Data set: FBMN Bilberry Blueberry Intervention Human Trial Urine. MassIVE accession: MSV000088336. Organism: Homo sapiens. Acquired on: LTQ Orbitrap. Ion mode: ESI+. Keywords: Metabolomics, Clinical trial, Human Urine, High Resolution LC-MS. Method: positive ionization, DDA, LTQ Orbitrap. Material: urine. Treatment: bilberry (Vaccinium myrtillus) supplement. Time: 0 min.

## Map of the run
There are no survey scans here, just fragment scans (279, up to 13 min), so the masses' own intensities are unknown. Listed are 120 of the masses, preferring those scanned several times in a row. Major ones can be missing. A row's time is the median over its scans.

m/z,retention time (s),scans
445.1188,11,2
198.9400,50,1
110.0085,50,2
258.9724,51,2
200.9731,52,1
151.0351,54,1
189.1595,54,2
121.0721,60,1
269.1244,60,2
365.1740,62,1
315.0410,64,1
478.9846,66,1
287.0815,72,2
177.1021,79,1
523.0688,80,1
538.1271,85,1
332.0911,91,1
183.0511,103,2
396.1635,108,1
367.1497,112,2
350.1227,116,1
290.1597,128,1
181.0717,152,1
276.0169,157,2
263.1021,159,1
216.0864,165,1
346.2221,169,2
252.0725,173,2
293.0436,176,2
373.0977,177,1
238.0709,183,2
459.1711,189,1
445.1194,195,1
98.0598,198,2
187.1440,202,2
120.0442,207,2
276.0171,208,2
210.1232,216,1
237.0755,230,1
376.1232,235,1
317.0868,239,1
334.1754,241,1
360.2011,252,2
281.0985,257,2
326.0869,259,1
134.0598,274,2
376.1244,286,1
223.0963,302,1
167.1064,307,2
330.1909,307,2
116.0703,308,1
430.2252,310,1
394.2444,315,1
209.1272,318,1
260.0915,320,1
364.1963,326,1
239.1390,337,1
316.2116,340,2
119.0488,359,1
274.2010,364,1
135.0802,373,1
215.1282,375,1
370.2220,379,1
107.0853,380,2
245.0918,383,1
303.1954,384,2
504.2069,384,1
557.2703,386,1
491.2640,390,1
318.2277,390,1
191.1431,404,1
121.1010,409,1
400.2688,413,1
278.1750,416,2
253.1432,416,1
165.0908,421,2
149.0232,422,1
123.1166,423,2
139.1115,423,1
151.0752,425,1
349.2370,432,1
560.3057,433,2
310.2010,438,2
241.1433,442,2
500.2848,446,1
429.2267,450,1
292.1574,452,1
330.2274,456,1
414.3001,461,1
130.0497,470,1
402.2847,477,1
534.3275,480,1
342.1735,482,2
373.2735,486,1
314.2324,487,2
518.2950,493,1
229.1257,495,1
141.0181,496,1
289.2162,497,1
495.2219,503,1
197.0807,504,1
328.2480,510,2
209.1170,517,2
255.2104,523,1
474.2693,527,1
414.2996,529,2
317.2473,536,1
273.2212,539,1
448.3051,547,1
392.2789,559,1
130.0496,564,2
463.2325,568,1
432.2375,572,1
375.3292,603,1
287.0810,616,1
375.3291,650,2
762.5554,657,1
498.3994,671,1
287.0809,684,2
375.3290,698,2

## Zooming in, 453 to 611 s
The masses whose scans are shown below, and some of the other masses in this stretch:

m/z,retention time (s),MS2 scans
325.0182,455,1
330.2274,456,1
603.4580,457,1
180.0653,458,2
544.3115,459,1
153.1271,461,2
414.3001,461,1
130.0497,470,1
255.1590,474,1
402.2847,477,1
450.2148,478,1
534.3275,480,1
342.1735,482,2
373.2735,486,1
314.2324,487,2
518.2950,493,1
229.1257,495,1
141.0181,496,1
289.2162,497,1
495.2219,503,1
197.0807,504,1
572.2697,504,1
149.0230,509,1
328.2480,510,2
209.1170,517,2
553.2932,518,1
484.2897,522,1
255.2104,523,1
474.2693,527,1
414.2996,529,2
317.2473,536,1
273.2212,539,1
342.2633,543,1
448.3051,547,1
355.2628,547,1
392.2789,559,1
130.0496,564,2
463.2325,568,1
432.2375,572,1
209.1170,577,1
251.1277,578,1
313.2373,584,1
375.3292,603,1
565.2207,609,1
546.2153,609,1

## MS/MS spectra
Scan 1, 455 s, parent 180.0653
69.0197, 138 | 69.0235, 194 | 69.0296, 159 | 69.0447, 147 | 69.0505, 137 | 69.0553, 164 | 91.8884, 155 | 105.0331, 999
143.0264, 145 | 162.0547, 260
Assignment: [M+H]+ of C9H9NO3; a weak lead is Hippuric acid, O=C(O)CNC(=O)c1ccccc1 or something close to it. Some main peaks are unassigned, so the spectrum may be mixed.

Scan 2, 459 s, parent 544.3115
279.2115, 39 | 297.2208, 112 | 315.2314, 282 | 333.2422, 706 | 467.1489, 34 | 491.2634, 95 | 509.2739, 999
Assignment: Likely formula C27H42O10 ([M+NH4]+, ion C27H46NO10+). Estimated probability 0.99. Class: Steroids and steroid derivatives.
Peaks: 509.2739 = C27H41O9+ loss of H2O + NH3; 491.2634 = C27H39O8+ loss of 2 H2O + NH3; 333.2422 = C21H33O3+; 315.2314 = C21H31O2+; 297.2208 = C21H29O+

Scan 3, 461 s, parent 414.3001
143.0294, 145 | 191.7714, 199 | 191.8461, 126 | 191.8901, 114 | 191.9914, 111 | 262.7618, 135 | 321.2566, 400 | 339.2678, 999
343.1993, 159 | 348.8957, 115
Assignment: The ion is C26H40NO3+. Estimated probability 0.99. Class: Steroids and steroid derivatives.
Peaks: 339.2678 = C24H35O+ loss of C2H5NO2; 321.2566 = C24H33+ loss of C2H7NO3

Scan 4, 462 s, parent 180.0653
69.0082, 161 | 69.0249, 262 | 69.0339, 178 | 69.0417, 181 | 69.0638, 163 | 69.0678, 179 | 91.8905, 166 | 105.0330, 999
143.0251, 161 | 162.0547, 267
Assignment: [M+H]+ of C9H9NO3; a weak lead is Hippuric acid, O=C(O)CNC(=O)c1ccccc1 or something close to it. Some main peaks are unassigned, so the spectrum may be mixed.

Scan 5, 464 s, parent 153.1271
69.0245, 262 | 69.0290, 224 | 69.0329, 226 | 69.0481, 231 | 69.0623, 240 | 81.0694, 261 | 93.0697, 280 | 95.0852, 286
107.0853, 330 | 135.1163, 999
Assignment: The ion is C10H17O+. Some main peaks are unassigned, so the spectrum may be mixed.

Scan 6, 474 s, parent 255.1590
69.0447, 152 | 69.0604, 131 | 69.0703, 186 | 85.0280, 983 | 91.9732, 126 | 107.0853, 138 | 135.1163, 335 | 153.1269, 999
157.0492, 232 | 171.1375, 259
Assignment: The ion is C14H23O4+. Estimated probability 0.93.
Peaks: 171.1375 = C10H19O2+ loss of C4H4O2; 157.0492 = C7H9O4+ loss of C7H14; 153.1269 = C10H17O+ loss of C4H6O3; 135.1163 = C10H15+ loss of C4H8O4; 107.0853 = C8H11+ loss of C6H12O4; 85.0280 = C4H5O2+ loss of C10H18O2; 69.0703 = C5H9+ loss of C9H14O4

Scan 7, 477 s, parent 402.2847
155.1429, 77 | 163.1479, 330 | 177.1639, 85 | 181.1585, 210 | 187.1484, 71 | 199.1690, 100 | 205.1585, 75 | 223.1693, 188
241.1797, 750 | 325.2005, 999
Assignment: The ion is C21H40NO6+. Estimated probability 1.00.
Peaks: 325.2005 = C18H29O5+; 241.1797 = C14H25O3+ loss of C7H15NO3; 223.1693 = C14H23O2+ loss of C7H17NO4; 205.1585 = C14H21O+; 199.1690 = C12H23O2+; 187.1484 = C14H19+; 181.1585 = C12H21O+; 177.1639 = C13H21+; 163.1479 = C12H19+; 155.1429 = C10H19O+

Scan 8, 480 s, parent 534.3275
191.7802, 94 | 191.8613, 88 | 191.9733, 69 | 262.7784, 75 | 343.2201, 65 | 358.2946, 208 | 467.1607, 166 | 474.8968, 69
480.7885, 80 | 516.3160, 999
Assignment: Best ion formula, uncertain: C26H48NO10+. A better scan would help confirm this. Estimated probability 0.71.
Peaks: 516.3160 = C26H46NO9+ loss of H2O; 358.2946 = C20H40NO4+ loss of C6H8O6

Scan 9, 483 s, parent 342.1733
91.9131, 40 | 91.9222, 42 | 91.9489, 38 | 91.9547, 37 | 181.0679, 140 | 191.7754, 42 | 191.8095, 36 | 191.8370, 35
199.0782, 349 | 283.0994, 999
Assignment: Precursor loses C3H9N to 283.0994. Tentative formulas, best first: C17H28NO4S+, score 0.38. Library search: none.

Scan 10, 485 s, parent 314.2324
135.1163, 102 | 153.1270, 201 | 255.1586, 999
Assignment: The ion is C17H32NO4+. A better scan would help confirm this. Estimated probability 0.96.
Peaks: 255.1586 = C14H23O4+ loss of C3H9N; 153.1270 = C10H17O+ loss of C7H15NO3; 135.1163 = C10H15+ loss of C7H17NO4

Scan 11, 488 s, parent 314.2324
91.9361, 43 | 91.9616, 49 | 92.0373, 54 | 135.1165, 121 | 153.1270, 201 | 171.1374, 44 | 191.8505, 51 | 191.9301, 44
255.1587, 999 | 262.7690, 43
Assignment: The ion is C17H32NO4+. Estimated probability 0.99.
Peaks: 255.1587 = C14H23O4+ loss of C3H9N; 171.1374 = C10H19O2+ loss of C7H13NO2; 153.1270 = C10H17O+ loss of C7H15NO3; 135.1165 = C10H15+ loss of C7H17NO4

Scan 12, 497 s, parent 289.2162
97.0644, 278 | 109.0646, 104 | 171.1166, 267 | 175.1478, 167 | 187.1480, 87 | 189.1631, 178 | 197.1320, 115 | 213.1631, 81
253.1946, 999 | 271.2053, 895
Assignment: Likely formula C19H28O2 ([M+H]+, ion C19H29O2+). Estimated probability 1.00.
Candidates for C19H28O2 [M+H]+, with the chance of each: Testosterone, CC12CCC(=O)C=C1CCC1C2CCC2(C)C(O)CCC12: 28%; CC1CC2C(CCC3=CC(=O)CCC32C)C2CCC(O)C12: 4%; Benorterone, CC12CCC(=O)C=C1CC1C2CCC2(C)C1CCC2(C)O: 4%; Trestolone, CC1CC2=CC(=O)CCC2C2CCC3(C)C(O)CCC3C12: 3%; not listed: 61%
Peaks: 271.2053 = C19H27O+ loss of H2O; 253.1946 = C19H25+ loss of 2 H2O; 213.1631 = C16H21+ loss of C3H8O2; 189.1631 = C14H21+ loss of C5H8O2; 187.1480 = C14H19+ loss of C5H10O2; 175.1478 = C13H19+ loss of C6H10O2; 171.1166 = C13H15+ loss of C6H14O2; 109.0646 = C7H9O+ loss of C12H20O; 97.0644 = C6H9O+ loss of C13H20O

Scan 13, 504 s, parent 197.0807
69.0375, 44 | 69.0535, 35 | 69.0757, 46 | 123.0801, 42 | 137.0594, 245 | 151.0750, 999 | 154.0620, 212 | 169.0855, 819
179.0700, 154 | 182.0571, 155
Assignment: The ion is C10H13O4+. Estimated probability 1.00.
Peaks: 182.0571 = C9H10O4+•; 179.0700 = C10H11O3+ loss of H2O; 169.0855 = C9H13O3+ loss of CO; 154.0620 = C8H10O3+•; 151.0750 = C9H11O2+ loss of CH2O2; 137.0594 = C8H9O2+ loss of C2H4O2; 123.0801 = C8H11O+ loss of C2H2O3

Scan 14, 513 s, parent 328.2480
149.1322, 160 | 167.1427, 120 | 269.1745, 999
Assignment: The ion is C18H34NO4+. Estimated probability 1.00. Class: Fatty Acyls.
Peaks: 269.1745 = C15H25O4+ loss of C3H9N; 167.1427 = C11H19O+ loss of C7H15NO3; 149.1322 = C11H17+ loss of C7H17NO4

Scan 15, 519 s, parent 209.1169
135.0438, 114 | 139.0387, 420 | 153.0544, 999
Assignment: The ion is C12H17O3+. Estimated probability 1.00.
Peaks: 153.0544 = C8H9O3+ loss of C4H8; 139.0387 = C7H7O3+ loss of C5H10; 135.0438 = C8H7O2+ loss of C4H10O

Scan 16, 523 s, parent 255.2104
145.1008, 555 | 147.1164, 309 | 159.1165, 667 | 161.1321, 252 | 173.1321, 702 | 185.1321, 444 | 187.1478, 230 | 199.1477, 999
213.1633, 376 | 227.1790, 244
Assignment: The ion is C19H27+. May be an in-source fragment. Estimated probability 1.00.
Peaks: 227.1790 = C17H23+ loss of C2H4; 213.1633 = C16H21+ loss of C3H6; 199.1477 = C15H19+ loss of C4H8; 187.1478 = C14H19+ loss of C5H8; 185.1321 = C14H17+ loss of C5H10; 173.1321 = C13H17+ loss of C6H10; 161.1321 = C12H17+ loss of C7H10; 159.1165 = C12H15+ loss of C7H12; 147.1164 = C11H15+ loss of C8H12; 145.1008 = C11H13+ loss of C8H14

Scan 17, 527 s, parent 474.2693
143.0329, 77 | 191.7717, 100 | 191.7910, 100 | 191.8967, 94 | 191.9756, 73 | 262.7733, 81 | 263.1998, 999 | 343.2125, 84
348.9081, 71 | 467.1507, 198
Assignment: Best ion formula, uncertain: C23H40NO9+. Estimated probability 0.63.
Peaks: 263.1998 = C17H27O2+

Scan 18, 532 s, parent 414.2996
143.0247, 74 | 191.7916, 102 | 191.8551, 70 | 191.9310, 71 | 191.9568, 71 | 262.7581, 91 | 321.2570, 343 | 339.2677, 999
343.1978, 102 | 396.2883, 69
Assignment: The ion is C26H40NO3+. Estimated probability 1.00. Class: Steroids and steroid derivatives.
Peaks: 396.2883 = C26H38NO2+ loss of H2O; 339.2677 = C24H35O+ loss of C2H5NO2; 321.2570 = C24H33+ loss of C2H7NO3

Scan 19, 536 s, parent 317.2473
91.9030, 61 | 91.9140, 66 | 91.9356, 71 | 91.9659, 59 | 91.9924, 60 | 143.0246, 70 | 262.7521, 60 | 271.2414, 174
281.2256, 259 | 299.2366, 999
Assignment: Likely formula C21H32O2 ([M+H]+, ion C21H33O2+). Estimated probability 0.92. Class: Steroids and steroid derivatives.
Candidates for C21H32O2 [M+H]+, with the chance of each: 5beta-pregnan-3,20-dione, CC(=O)C1CCC2C3CCC4CC(=O)CCC4(C)C3CCC12C: 32%; pregnenolone, CC(=O)C1CCC2C3CC=C4CC(O)CCC4(C)C3CCC12C: 19%; Norboletone, CCC1(O)CCC2C3CCC4=CC(=O)CCC4C3CCC21CC: 12%; not listed: 37%
Peaks: 299.2366 = C21H31O+ loss of H2O; 281.2256 = C21H29+ loss of 2 H2O; 271.2414 = C20H31+ loss of CH2O2

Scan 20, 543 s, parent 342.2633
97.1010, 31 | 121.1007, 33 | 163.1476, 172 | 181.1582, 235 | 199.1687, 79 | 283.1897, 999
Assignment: The ion is C19H36NO4+. Estimated probability 1.00. Class: Fatty Acyls.
Peaks: 283.1897 = C16H27O4+ loss of C3H9N; 199.1687 = C12H23O2+ loss of C7H13NO2; 181.1582 = C12H21O+ loss of C7H15NO3; 163.1476 = C12H19+ loss of C7H17NO4

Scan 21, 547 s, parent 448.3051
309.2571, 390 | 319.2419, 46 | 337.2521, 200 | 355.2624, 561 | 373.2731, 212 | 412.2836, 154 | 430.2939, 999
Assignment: The ion is C26H42NO5+. Estimated probability 1.00. Class: Steroids and steroid derivatives.
Peaks: 430.2939 = C26H40NO4+ loss of H2O; 412.2836 = C26H38NO3+ loss of 2 H2O; 373.2731 = C24H37O3+ loss of C2H5NO2; 355.2624 = C24H35O2+ loss of C2H7NO3; 337.2521 = C24H33O+; 319.2419 = C24H31+; 309.2571 = C23H33+ loss of C3H9NO5

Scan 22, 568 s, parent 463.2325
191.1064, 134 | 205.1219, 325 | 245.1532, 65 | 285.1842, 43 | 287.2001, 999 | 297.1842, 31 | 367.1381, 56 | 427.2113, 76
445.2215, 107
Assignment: The ion is C25H35O8+. Estimated probability 1.00.
Peaks: 445.2215 = C25H33O7+ loss of H2O; 427.2113 = C25H31O6+ loss of 2 H2O; 367.1381 = C18H23O8+ loss of C7H12; 287.2001 = C19H27O2+ loss of C6H8O6; 285.1842 = C19H25O2+ loss of C6H10O6; 245.1532 = C16H21O2+; 205.1219 = C13H17O2+; 191.1064 = C12H15O2+

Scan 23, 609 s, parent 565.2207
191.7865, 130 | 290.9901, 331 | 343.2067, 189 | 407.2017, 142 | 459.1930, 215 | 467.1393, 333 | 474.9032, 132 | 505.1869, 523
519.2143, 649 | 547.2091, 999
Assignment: Precursor loses H2O to 547.2091, CH2O2 to 519.2143. Tentative formulas, best first: C27H37N2O9S+, score 0.21. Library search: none.

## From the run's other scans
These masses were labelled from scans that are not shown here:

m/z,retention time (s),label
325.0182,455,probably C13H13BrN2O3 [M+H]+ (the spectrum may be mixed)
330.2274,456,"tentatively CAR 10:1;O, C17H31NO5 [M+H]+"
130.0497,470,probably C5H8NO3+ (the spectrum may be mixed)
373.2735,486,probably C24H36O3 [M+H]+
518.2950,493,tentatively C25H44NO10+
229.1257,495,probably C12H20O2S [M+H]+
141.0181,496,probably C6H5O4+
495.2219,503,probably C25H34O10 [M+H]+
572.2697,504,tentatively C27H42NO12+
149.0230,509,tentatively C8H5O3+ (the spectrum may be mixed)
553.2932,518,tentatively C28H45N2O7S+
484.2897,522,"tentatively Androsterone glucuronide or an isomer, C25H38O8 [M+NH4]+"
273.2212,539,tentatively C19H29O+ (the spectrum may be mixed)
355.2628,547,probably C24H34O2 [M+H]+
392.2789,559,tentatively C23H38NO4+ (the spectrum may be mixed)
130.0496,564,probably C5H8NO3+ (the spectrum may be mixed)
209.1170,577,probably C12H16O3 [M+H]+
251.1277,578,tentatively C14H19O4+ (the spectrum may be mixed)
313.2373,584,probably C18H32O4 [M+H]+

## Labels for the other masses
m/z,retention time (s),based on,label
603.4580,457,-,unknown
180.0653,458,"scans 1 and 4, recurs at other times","tentatively Hippuric acid or an isomer, C9H9NO3 [M+H]+ (the spectrum may be mixed) (perhaps background, or a peak's tail)"
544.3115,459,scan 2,probably C27H42O10 [M+NH4]+
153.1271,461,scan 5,probably C10H17O+ (the spectrum may be mixed)
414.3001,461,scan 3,C26H40NO3+
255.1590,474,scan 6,C14H23O4+
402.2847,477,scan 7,C21H40NO6+
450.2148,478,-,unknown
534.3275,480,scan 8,tentatively C26H48NO10+
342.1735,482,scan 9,unknown
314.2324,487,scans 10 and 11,probably C17H32NO4+
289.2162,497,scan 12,probably C19H28O2 [M+H]+
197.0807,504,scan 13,C10H13O4+
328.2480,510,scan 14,C18H34NO4+
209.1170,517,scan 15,C12H17O3+
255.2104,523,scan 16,C19H27+
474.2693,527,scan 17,tentatively C23H40NO9+
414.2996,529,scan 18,C26H40NO3+
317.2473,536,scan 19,probably C21H32O2 [M+H]+
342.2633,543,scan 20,C19H36NO4+
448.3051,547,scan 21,C26H42NO5+
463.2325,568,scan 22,C25H35O8+
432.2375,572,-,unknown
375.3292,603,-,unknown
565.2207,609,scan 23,unknown
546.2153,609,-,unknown